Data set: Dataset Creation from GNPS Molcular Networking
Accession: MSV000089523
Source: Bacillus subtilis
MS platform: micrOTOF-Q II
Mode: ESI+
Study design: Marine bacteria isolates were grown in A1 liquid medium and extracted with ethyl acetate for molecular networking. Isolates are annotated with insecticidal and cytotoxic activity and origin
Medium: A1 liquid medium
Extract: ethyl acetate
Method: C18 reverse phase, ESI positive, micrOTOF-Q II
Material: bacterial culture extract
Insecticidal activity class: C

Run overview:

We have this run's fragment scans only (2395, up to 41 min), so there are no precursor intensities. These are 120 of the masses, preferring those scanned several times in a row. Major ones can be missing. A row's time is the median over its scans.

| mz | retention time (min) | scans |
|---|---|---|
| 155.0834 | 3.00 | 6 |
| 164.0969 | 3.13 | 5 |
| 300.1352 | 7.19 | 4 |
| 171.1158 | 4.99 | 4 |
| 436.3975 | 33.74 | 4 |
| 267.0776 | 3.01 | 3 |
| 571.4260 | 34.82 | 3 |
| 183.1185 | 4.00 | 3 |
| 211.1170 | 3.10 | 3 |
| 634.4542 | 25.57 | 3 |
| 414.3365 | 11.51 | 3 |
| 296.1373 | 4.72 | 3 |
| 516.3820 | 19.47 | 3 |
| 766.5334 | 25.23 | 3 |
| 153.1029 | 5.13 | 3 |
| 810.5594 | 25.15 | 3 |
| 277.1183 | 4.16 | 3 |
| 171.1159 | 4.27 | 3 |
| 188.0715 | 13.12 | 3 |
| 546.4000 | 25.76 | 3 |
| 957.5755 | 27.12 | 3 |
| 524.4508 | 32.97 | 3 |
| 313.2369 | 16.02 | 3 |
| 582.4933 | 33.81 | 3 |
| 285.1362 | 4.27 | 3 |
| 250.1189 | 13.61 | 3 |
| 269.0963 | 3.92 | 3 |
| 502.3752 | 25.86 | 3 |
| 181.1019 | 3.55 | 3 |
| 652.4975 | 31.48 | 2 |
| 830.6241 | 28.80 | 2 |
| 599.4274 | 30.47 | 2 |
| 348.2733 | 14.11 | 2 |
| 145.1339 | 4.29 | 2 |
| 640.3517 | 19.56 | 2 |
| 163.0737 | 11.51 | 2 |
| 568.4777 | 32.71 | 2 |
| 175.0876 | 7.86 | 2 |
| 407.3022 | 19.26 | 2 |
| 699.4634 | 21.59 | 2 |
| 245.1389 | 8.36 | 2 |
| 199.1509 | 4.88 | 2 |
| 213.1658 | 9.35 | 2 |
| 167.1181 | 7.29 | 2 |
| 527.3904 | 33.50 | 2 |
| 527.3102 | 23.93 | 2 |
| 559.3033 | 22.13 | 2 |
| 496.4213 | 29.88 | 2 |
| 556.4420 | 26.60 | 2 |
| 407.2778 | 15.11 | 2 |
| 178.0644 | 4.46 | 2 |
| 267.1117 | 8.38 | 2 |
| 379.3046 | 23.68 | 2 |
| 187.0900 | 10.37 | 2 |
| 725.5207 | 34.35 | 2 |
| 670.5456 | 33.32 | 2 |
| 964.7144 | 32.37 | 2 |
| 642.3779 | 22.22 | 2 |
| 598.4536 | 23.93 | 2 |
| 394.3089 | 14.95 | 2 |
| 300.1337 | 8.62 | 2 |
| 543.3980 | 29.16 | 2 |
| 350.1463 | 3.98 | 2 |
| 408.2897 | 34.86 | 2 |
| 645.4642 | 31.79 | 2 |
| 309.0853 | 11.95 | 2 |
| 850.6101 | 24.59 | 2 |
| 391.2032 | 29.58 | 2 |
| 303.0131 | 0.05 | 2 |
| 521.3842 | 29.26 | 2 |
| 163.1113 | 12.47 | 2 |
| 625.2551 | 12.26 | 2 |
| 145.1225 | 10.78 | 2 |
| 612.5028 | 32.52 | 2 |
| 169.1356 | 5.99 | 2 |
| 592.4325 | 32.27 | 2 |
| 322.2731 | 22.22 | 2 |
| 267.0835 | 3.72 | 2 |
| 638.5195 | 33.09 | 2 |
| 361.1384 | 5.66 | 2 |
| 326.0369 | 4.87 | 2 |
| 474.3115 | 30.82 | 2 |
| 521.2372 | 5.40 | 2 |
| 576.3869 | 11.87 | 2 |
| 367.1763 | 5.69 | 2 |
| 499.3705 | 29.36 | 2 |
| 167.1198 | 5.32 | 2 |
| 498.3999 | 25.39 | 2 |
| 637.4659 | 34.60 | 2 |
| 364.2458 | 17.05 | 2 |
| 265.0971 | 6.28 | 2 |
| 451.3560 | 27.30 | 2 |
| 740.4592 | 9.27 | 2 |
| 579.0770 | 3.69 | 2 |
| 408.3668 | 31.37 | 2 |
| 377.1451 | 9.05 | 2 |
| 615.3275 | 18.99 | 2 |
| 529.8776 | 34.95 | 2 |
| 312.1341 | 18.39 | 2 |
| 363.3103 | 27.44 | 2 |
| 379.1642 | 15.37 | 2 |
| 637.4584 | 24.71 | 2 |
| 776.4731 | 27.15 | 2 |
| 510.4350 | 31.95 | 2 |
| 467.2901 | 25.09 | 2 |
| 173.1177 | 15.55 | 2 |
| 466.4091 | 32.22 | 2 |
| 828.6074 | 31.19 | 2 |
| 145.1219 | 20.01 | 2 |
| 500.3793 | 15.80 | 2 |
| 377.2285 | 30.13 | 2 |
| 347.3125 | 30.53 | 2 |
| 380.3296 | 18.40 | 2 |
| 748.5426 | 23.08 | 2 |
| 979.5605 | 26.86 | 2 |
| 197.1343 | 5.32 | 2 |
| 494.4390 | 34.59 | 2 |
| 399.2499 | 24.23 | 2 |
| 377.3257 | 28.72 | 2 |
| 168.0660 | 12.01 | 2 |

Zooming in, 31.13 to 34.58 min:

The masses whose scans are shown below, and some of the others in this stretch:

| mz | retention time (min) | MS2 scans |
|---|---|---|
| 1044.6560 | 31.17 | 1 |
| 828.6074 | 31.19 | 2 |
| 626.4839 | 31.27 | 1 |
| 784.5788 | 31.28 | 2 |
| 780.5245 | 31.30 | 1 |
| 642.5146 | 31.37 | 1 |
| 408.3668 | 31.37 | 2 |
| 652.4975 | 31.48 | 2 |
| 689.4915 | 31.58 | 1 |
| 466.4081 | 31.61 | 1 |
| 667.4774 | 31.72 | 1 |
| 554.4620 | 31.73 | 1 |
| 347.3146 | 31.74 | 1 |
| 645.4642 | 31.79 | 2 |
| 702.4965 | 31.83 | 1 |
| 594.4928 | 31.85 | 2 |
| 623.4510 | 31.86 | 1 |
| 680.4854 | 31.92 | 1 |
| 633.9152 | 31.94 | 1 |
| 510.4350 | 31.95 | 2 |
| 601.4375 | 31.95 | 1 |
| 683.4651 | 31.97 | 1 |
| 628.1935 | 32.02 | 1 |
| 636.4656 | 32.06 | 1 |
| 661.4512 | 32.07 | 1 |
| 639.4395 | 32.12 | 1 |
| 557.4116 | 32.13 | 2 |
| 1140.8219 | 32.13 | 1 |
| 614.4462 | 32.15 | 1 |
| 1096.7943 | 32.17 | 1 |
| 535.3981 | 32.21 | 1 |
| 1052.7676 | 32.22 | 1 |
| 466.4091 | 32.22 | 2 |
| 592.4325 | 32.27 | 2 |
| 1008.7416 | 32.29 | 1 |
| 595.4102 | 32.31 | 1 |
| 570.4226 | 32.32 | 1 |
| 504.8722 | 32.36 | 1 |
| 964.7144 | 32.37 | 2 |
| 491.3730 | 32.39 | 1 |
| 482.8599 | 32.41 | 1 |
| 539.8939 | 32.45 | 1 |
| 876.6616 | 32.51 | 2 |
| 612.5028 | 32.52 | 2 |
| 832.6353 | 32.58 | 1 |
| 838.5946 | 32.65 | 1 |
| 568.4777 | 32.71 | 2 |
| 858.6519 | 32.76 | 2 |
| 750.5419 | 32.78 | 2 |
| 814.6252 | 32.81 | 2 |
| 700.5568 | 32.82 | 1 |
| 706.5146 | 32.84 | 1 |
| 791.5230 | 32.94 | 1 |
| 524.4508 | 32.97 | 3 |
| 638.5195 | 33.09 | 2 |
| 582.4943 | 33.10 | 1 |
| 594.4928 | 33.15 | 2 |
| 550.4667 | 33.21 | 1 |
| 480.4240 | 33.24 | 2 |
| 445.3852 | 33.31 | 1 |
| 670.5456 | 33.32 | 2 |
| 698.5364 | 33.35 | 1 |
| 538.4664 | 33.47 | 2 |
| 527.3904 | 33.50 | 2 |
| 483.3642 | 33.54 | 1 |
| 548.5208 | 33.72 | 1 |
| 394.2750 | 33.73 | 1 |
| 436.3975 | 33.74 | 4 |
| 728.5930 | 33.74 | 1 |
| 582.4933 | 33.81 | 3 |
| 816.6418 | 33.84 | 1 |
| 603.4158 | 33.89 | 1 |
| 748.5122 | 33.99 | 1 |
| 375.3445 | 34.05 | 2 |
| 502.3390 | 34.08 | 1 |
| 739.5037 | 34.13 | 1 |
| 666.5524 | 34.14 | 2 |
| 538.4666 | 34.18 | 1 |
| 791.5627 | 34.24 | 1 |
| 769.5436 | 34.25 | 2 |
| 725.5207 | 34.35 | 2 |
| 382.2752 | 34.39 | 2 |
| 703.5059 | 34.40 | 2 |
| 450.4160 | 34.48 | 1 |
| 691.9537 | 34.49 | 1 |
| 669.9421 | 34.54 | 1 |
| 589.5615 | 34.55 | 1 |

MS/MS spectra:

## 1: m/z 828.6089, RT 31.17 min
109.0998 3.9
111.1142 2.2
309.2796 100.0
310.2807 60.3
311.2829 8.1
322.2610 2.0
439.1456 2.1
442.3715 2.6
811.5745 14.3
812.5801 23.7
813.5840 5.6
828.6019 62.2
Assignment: [M+NH4]+ of C42H82O14; a weak lead is CCCCCCCCC=CCCCCCCCC(=O)OCCOCCOCCOCCOCCOCCOCCOCCOCCOCCOCCOCCO or something close to it.
Annotated peaks: 309.2796 C20H37O2+ | 811.5745 C42H83O14+ (NH3 lost) | 828.6019 precursor

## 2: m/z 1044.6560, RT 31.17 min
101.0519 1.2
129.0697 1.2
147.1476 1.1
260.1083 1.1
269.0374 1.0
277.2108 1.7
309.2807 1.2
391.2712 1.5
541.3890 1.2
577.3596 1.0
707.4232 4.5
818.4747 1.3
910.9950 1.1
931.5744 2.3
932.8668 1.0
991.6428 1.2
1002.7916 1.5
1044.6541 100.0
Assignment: [M+Na]+ of C52H91N7O13; a weak lead is Surfactin B, CC(C)CCCCCCCCC1CC(=O)NC(CCC(=O)O)C(=O)NC(CC(C)C)C(=O)NC(CC(C)C)C(=O)NC(C(C)C)C(=O)NC(CC(=O)O)C(=O)NC(CC(C)C)C(=O)NC(CC(C)C)C(=O)O1 or something close to it.
Annotated peaks: 129.0697 C10H9+ | 147.1476 C7H19N2O+ | 309.2807 C20H37O2+ | 1044.6541 precursor

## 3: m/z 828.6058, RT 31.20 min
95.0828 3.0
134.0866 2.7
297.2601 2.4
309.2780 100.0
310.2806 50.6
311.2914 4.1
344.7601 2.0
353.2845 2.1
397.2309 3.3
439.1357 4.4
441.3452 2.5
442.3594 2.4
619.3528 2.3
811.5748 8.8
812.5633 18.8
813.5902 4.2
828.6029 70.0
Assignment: [M+NH4]+ of C42H82O14; a weak lead is CCCCCCCCC=CCCCCCCCC(=O)OCCOCCOCCOCCOCCOCCOCCOCCOCCOCCOCCOCCO or something close to it. A better scan would help confirm this.
Annotated peaks: 309.2780 C20H37O2+ | 311.2914 C20H39O2+ | 811.5748 C42H83O14+ (NH3 lost) | 812.5633 C41H82NO14+ (CH4 lost) | 828.6029 precursor

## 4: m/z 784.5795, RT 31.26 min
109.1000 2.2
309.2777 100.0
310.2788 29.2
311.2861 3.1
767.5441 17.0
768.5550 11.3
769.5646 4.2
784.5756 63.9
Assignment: Ion C40H82NO13+, likely [M+NH4]+ of C40H78O13; structure open.
Possible structures for C40H78O13 [M+NH4]+ (probability): CCCCCCCCC=CCCCCCCCC(=O)OCCOCCOCCOCCOCCOCCOCCOCCOCCOCCOCCO (in silico) 0.20 | something else 0.80
Annotated peaks: 309.2777 C20H37O2+ | 767.5441 C40H79O13+ (NH3 lost) | 784.5756 precursor

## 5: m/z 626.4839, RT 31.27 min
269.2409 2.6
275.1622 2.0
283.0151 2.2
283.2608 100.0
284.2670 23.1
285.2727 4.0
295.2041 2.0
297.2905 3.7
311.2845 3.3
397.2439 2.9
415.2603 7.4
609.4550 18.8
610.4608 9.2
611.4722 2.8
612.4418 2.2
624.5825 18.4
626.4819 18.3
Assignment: Likely CCCCCCCCCCCCCCCC(=O)OCCOCCOCCOCCOCCOCCOCCOCCO or a close isomer (C32H64O10, [M+NH4]+).
Annotated peaks: 283.2608 C18H35O2+ | 609.4550 C32H65O10+ (NH3 lost) | 626.4819 precursor

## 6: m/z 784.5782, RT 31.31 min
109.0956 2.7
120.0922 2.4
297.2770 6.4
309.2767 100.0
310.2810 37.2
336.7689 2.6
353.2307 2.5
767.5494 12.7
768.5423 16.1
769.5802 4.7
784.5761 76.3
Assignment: Ion C40H82NO13+, likely [M+NH4]+ of C40H78O13; structure open.
Possible structures for C40H78O13 [M+NH4]+ (probability): CCCCCCCCC=CCCCCCCCC(=O)OCCOCCOCCOCCOCCOCCOCCOCCOCCOCCOCCO (in silico) 0.20 | something else 0.80
Annotated peaks: 297.2770 C19H37O2+ | 309.2767 C20H37O2+ | 767.5494 C40H79O13+ (NH3 lost) | 768.5423 C39H78NO13+ (CH4 lost) | 784.5761 precursor

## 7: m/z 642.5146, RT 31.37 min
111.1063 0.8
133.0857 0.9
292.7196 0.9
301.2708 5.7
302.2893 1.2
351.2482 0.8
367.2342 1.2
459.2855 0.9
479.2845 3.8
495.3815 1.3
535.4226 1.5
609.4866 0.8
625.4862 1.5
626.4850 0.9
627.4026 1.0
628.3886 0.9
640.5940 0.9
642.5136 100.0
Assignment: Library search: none. Formula: undetermined. Mass differences fit NH3 to 625.4862.

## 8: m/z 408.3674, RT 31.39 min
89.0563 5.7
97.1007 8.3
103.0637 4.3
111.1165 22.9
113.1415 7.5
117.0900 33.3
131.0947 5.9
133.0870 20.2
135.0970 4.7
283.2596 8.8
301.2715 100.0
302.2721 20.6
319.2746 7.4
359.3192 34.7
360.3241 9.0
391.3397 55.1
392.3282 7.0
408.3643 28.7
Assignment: Ion C22H50NO5+, likely [M+NH4]+ of C22H46O5; structure open.

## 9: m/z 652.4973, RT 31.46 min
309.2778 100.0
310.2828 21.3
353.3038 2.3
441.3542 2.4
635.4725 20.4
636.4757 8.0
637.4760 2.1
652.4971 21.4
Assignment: [M+NH4]+ of C34H66O10; a weak lead is CCCCCCCCC=CCCCCCCCC(=O)OCCOCCOCCOCCOCCOCCOCCOCCO or something close to it. Class: Fatty Acyls.
Annotated peaks: 309.2778 C20H37O2+ | 635.4725 C34H67O10+ (NH3 lost) | 652.4971 precursor

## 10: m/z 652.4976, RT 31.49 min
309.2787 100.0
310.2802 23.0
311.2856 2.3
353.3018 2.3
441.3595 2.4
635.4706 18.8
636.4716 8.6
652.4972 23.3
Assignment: [M+NH4]+ of C34H66O10; a weak lead is CCCCCCCCC=CCCCCCCCC(=O)OCCOCCOCCOCCOCCOCCOCCOCCO or something close to it. Class: Fatty Acyls.
Annotated peaks: 309.2787 C20H37O2+ | 635.4706 C34H67O10+ (NH3 lost) | 652.4972 precursor

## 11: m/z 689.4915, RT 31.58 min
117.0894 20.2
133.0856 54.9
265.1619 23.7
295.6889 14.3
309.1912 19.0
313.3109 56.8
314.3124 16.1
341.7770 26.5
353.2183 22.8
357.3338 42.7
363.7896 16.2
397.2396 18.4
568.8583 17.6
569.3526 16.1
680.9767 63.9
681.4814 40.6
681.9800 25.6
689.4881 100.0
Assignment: Tentative composition C36H74KO9+.

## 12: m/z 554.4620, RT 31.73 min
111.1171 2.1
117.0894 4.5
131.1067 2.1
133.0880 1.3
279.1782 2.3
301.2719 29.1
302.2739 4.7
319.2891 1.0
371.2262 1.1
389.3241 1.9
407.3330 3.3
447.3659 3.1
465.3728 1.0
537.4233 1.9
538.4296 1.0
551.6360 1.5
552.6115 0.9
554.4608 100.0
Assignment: Ion C29H64NO8+, likely [M+NH4]+ of C29H60O8; structure open.
Annotated peaks: 111.1171 C8H15+ | 117.0894 C6H13O2+ | 131.1067 C7H15O2+ | 279.1782 C13H27O6+ | 301.2719 C18H37O3+ | 407.3330 C22H47O6+ | 554.4608 precursor

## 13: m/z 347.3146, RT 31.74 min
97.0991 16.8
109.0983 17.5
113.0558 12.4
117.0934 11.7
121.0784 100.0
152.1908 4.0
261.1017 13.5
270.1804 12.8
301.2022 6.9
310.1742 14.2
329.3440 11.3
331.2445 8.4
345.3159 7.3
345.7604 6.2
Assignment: Tentative composition C20H43O4+. Another ion of the same compound would help confirm this. Some main peaks are unassigned, so the spectrum may be mixed.

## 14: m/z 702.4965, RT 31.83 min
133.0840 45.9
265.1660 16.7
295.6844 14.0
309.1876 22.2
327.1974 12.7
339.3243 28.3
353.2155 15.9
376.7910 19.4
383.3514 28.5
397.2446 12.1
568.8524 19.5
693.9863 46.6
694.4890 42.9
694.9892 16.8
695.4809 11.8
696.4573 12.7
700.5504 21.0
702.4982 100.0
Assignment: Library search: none. Formula: undetermined.

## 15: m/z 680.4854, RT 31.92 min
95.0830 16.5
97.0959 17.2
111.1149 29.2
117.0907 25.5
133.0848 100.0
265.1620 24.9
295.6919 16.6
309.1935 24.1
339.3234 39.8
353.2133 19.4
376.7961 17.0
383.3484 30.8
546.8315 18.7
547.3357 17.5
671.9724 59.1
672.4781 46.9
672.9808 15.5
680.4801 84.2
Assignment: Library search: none. Formula: undetermined. Fragments with one fitting formula: 111.1149 C8H15+.

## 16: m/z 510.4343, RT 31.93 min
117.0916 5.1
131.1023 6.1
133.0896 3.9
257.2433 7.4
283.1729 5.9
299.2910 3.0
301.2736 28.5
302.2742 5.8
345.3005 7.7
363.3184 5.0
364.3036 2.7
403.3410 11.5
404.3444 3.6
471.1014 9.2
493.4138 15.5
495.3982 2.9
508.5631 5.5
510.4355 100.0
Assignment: Ion C27H60NO7+, likely [M+NH4]+ of C27H56O7; structure open.

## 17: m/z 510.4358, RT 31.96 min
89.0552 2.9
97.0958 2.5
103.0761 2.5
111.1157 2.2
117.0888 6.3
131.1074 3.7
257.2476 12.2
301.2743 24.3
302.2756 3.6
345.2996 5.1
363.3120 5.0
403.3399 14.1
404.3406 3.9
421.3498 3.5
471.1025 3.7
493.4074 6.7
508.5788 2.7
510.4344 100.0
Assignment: Ion C27H60NO7+, likely [M+NH4]+ of C27H56O7; structure open.

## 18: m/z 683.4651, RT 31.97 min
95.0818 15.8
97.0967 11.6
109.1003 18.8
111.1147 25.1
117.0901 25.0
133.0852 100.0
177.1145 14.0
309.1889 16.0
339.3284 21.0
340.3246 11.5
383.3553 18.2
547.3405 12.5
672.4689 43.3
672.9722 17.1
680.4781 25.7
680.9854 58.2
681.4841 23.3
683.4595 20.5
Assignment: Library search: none. Formula: undetermined. Fragments with one fitting formula: 111.1147 C8H15+.

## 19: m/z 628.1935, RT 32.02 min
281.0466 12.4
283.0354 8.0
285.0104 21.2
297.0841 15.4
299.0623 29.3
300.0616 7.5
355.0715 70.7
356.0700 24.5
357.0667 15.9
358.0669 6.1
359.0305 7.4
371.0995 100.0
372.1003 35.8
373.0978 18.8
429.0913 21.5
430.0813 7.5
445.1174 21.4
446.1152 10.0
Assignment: Reads as siloxane background ion.

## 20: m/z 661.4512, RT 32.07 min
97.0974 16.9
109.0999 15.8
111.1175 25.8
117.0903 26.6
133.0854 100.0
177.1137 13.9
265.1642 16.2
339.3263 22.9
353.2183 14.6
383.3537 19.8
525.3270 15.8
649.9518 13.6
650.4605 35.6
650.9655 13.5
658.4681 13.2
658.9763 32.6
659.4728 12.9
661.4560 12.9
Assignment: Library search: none. Formula: undetermined. Fragments with one fitting formula: 111.1175 C8H15+.

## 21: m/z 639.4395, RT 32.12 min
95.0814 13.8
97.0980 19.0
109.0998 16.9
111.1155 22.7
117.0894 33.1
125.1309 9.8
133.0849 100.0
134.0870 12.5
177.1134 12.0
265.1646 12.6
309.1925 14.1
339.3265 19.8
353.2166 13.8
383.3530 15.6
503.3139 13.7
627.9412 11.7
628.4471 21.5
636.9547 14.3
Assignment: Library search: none. Formula: undetermined. Fragments with one fitting formula: 125.1309 C9H17+, 111.1155 C8H15+.

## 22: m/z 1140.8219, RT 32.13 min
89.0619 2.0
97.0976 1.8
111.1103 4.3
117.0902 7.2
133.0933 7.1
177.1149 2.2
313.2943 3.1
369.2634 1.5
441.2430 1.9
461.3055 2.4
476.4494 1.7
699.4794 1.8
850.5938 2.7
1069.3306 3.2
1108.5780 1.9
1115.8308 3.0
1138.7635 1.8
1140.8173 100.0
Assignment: Tentative composition C56H118NO21+. A better scan would help confirm this.

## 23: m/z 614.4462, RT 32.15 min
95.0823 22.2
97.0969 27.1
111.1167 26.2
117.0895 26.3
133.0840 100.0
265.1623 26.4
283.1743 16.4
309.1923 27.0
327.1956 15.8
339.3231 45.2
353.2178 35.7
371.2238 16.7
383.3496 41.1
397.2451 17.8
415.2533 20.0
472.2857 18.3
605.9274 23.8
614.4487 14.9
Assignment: Tentative composition C30H64NO11+.
Annotated peaks: 111.1167 C8H15+ | 117.0895 C6H13O2+ | 133.0840 C6H13O3+ | 265.1623 C12H25O6+ | 283.1743 C12H27O7+ | 327.1956 C21H27O3+ | 353.2178 C16H33O8+ | 371.2238 C16H35O9+ | 397.2451 C18H37O9+ | 415.2533 C18H39O10+ | 614.4487 precursor

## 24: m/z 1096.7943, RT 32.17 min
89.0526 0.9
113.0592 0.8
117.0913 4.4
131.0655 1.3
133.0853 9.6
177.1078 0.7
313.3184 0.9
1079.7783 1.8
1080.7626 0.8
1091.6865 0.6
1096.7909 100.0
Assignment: Ion C54H114NO20+, likely [M+NH4]+ of C54H110O20; structure open.
Possible structures for C54H110O20 [M+NH4]+ (probability): CCCCCCCCCCCCCCCCOCCOCCOCCOCCOCCOCCOCCOCCOCCOCCOCCOCCOCCOCCOCCOCCOCCOCCOCCO 0.48 | something else 0.52
Annotated peaks: 113.0592 C6H9O2+ | 117.0913 C6H13O2+ | 133.0853 C6H13O3+ | 1080.7626 C53H110NO20+ (CH4 lost) | 1096.7909 precursor

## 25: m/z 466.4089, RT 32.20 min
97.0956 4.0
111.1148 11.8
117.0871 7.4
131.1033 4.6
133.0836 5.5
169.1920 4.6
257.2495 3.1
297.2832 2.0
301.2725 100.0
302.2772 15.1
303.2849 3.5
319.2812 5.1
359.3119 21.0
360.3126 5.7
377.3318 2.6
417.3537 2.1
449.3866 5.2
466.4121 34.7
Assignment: Ion C25H56NO6+, likely [M+NH4]+ of C25H52O6; structure open. Some main peaks are unassigned, so the spectrum may be mixed.

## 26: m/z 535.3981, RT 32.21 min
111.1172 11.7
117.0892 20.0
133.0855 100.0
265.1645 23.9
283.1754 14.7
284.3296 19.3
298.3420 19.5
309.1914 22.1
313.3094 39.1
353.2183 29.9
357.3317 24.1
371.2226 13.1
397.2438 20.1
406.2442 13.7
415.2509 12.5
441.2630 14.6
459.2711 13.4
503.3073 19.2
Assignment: Tentative composition C32H55O6+.
Annotated peaks: 111.1172 C8H15+ | 117.0892 C6H13O2+ | 265.1645 C12H25O6+ | 313.3094 C20H41O2+ | 357.3317 C22H45O3+

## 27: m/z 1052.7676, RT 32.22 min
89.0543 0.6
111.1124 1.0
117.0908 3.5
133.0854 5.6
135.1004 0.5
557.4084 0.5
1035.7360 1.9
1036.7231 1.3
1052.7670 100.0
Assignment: Tentative composition C52H110NO19+.
Annotated peaks: 117.0908 C6H13O2+ | 133.0854 C6H13O3+ | 135.1004 C6H15O3+ | 1035.7360 C52H107O19+ (NH3 lost) | 1036.7231 C51H106NO19+ (CH4 lost) | 1052.7670 precursor

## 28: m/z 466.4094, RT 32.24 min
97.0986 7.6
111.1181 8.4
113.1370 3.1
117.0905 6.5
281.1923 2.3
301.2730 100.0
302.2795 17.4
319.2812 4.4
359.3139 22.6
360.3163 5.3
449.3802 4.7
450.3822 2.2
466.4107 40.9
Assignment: Ion C25H56NO6+, likely [M+NH4]+ of C25H52O6; structure open. Some main peaks are unassigned, so the spectrum may be mixed.

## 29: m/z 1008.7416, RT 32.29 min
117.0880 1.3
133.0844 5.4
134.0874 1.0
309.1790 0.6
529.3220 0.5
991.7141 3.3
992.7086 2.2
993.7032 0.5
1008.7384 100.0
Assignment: Tentative composition C50H106NO18+.
Annotated peaks: 133.0844 C6H13O3+ | 991.7141 C50H103O18+ (NH3 lost) | 992.7086 C49H102NO18+ (CH4 lost) | 1008.7384 precursor

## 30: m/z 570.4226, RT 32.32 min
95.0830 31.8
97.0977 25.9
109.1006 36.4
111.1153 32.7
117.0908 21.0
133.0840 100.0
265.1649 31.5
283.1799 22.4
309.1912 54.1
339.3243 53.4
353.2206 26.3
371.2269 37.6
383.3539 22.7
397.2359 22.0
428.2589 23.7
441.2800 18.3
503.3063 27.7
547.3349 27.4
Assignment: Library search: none. Formula: undetermined. Fragments with one fitting formula: 111.1153 C8H15+.

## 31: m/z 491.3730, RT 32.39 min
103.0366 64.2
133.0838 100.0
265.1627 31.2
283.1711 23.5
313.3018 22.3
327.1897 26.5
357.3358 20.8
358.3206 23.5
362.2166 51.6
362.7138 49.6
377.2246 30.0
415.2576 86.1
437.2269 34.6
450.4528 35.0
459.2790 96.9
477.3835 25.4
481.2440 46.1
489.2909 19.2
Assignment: Tentative composition C30H51O5+. Some main peaks are unassigned, so the spectrum may be mixed.

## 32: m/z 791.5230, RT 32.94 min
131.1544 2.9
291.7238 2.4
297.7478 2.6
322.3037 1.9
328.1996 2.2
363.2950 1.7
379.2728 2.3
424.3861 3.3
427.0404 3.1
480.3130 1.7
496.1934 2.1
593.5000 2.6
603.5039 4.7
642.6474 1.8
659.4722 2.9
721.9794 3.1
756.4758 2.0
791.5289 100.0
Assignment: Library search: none. Formula: undetermined. Mass differences fit H2O + NH3 to 756.4758, C5H8O4 to 659.4722. Fragments with one fitting formula: 131.1544 C7H19N2+.

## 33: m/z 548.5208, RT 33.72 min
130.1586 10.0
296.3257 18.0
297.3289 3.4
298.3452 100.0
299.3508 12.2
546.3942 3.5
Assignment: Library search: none. Ranked ion formulas (unconfirmed): C39H66N+, score 0.35. Fragments with one fitting formula: 130.1586 C8H20N+.

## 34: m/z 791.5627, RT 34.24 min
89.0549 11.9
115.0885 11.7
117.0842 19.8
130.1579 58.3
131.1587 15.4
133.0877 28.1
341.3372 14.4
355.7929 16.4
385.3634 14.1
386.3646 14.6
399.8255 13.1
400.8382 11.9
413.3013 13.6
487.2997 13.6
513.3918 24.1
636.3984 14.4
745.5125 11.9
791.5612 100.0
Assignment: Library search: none. Formula: undetermined. Mass differences fit C2H6O to 745.5125. Fragments with one fitting formula: 130.1579 C8H20N+.

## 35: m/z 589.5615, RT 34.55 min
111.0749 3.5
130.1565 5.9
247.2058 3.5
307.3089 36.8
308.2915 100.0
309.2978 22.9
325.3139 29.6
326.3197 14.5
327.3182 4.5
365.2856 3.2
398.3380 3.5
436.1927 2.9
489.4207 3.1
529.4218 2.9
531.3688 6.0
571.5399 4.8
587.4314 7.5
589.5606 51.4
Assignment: [M+H]+ of C38H72N2O2; a weak lead is Ethylene dioleamide, CCCCCCCCC=CCCCCCCCC(=O)NCCNC(=O)CCCCCCCC=CCCCCCCCC or something close to it.
Possible structures for C38H72N2O2 [M+H]+ (probability): Ethylene dioleamide, CCCCCCCCC=CCCCCCCCC(=O)NCCNC(=O)CCCCCCCC=CCCCCCCCC 0.32 | N-[2-[[(E)-octadec-11-enoyl]amino]ethyl]octadec-11-enamide, CCCCCCC=CCCCCCCCCCC(=O)NCCNC(=O)CCCCCCCCCC=CCCCCCC 0.06 | N-[2-[[(E)-octadec-6-enoyl]amino]ethyl]octadec-6-enamide, CCCCCCCCCCCC=CCCCCC(=O)NCCNC(=O)CCCCC=CCCCCCCCCCCC 0.04 | N-[2-[[(E)-octadec-9-enoyl]amino]ethyl]octadec-8-enamide, CCCCCCCCC=CCCCCCCCC(=O)NCCNC(=O)CCCCCCC=CCCCCCCCCC 0.03 | something else 0.55
Annotated peaks: 307.3089 C20H39N2+ | 308.2915 C20H38NO+ | 589.5606 precursor

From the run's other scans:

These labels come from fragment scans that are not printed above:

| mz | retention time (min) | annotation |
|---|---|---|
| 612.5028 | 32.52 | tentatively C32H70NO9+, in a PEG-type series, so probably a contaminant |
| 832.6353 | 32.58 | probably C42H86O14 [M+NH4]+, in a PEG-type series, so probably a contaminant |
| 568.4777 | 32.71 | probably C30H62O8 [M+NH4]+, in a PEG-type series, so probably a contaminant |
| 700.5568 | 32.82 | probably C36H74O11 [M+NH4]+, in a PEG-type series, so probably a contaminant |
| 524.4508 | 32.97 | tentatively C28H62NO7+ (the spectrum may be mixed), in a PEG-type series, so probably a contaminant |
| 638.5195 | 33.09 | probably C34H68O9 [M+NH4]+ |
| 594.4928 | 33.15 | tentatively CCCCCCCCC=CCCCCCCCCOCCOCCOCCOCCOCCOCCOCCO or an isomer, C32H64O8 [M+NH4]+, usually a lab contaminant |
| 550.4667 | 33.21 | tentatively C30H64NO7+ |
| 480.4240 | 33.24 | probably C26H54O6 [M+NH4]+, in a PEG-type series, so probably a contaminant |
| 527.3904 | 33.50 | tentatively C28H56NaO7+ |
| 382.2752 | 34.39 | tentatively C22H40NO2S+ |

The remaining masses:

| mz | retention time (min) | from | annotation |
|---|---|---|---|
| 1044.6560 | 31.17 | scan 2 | tentatively Surfactin B or an isomer, C52H91N7O13 [M+Na]+ |
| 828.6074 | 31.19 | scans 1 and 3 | tentatively CCCCCCCCC=CCCCCCCCC(=O)OCCOCCOCCOCCOCCOCCOCCOCCOCCOCCOCCOCCO or an isomer, C42H82O14 [M+NH4]+, usually a lab contaminant |
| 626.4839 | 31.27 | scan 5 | likely CCCCCCCCCCCCCCCC(=O)OCCOCCOCCOCCOCCOCCOCCOCCO or an isomer, C32H64O10 [M+NH4]+, usually a lab contaminant |
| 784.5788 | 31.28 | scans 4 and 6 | probably C40H78O13 [M+NH4]+ |
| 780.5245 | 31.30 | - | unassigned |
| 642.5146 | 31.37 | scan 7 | unassigned |
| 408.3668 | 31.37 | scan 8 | probably C22H46O5 [M+NH4]+ |
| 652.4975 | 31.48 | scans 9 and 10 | tentatively CCCCCCCCC=CCCCCCCCC(=O)OCCOCCOCCOCCOCCOCCOCCOCCO or an isomer, C34H66O10 [M+NH4]+, usually a lab contaminant |
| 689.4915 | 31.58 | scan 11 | tentatively C36H74KO9+, in a PEG-type series, so probably a contaminant |
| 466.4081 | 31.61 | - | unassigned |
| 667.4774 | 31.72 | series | probably a PEG-type polymer or detergent, one of a series with steps of C2H4O |
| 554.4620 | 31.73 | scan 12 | probably C29H60O8 [M+NH4]+ |
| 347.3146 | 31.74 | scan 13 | tentatively C20H43O4+ (the spectrum may be mixed) |
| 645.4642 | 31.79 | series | probably a PEG-type polymer or detergent, one of a series with steps of C2H4O |
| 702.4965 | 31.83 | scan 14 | unassigned |
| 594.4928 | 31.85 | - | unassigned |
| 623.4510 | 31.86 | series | probably a PEG-type polymer or detergent, one of a series with steps of C2H4O |
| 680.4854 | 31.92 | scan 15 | unassigned |
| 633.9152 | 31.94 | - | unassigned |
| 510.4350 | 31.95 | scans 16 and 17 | probably C27H56O7 [M+NH4]+ |
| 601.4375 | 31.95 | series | probably a PEG-type polymer or detergent, one of a series with steps of C2H4O |
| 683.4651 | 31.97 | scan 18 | unassigned |
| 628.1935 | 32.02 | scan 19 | probably a siloxane background ion |
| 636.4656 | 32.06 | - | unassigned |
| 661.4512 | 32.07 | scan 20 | unassigned |
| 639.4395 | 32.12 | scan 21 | unassigned |
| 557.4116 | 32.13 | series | probably a PEG-type polymer or detergent, one of a series with steps of C2H4O |
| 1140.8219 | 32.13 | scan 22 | tentatively C56H118NO21+, in a PEG-type series, so probably a contaminant |
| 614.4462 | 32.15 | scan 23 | tentatively C30H64NO11+ |
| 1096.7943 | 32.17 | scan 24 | probably C54H110O20 [M+NH4]+, in a PEG-type series, so probably a contaminant |
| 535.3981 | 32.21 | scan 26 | tentatively C32H55O6+, in a PEG-type series, so probably a contaminant |
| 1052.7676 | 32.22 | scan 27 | tentatively C52H110NO19+, in a PEG-type series, so probably a contaminant |
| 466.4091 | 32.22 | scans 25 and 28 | probably C25H52O6 [M+NH4]+ (the spectrum may be mixed) |
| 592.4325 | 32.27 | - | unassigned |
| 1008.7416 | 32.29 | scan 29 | tentatively C50H106NO18+, in a PEG-type series, so probably a contaminant |
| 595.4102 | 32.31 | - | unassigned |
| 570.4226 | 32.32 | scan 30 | unassigned |
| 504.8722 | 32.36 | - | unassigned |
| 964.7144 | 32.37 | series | probably a PEG-type polymer or detergent, one of a series with steps of C2H4O |
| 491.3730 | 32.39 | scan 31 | tentatively C30H51O5+ (the spectrum may be mixed), in a PEG-type series, so probably a contaminant |
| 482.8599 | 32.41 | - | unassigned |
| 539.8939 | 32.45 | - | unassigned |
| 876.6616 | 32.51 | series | probably a PEG-type polymer or detergent, one of a series with steps of C2H4O |
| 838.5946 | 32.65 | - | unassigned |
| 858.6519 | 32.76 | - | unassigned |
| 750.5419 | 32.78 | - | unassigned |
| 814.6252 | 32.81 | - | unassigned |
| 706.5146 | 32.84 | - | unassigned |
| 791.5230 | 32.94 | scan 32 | unassigned |
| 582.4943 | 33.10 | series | probably a PEG-type polymer or detergent, one of a series with steps of C2H4O |
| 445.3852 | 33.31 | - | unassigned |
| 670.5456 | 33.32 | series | probably a PEG-type polymer or detergent, one of a series with steps of C2H4O |
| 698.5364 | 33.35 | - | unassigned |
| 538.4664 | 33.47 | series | probably a PEG-type polymer or detergent, one of a series with steps of C2H4O |
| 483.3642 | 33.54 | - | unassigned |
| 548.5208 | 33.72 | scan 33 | unassigned |
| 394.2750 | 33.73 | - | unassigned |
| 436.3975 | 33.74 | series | probably a PEG-type polymer or detergent, one of a series with steps of C2H4O |
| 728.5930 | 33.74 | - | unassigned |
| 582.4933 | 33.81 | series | probably a PEG-type polymer or detergent, one of a series with steps of C2H4O |
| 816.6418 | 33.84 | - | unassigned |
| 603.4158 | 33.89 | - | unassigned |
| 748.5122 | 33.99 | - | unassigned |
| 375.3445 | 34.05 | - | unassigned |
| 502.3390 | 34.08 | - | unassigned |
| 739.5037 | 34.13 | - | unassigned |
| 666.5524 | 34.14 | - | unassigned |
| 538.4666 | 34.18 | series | probably a PEG-type polymer or detergent, one of a series with steps of C2H4O |
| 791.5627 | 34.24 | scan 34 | unassigned |
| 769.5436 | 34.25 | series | probably a PEG-type polymer or detergent, one of a series with steps of C2H4O |
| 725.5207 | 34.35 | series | probably a PEG-type polymer or detergent, one of a series with steps of C2H4O |
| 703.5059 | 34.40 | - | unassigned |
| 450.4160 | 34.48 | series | probably a PEG-type polymer or detergent, one of a series with steps of C2H4O |
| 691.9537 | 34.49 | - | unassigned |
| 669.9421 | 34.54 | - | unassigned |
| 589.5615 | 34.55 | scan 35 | tentatively Ethylene dioleamide or an isomer, C38H72N2O2 [M+H]+, usually a lab contaminant |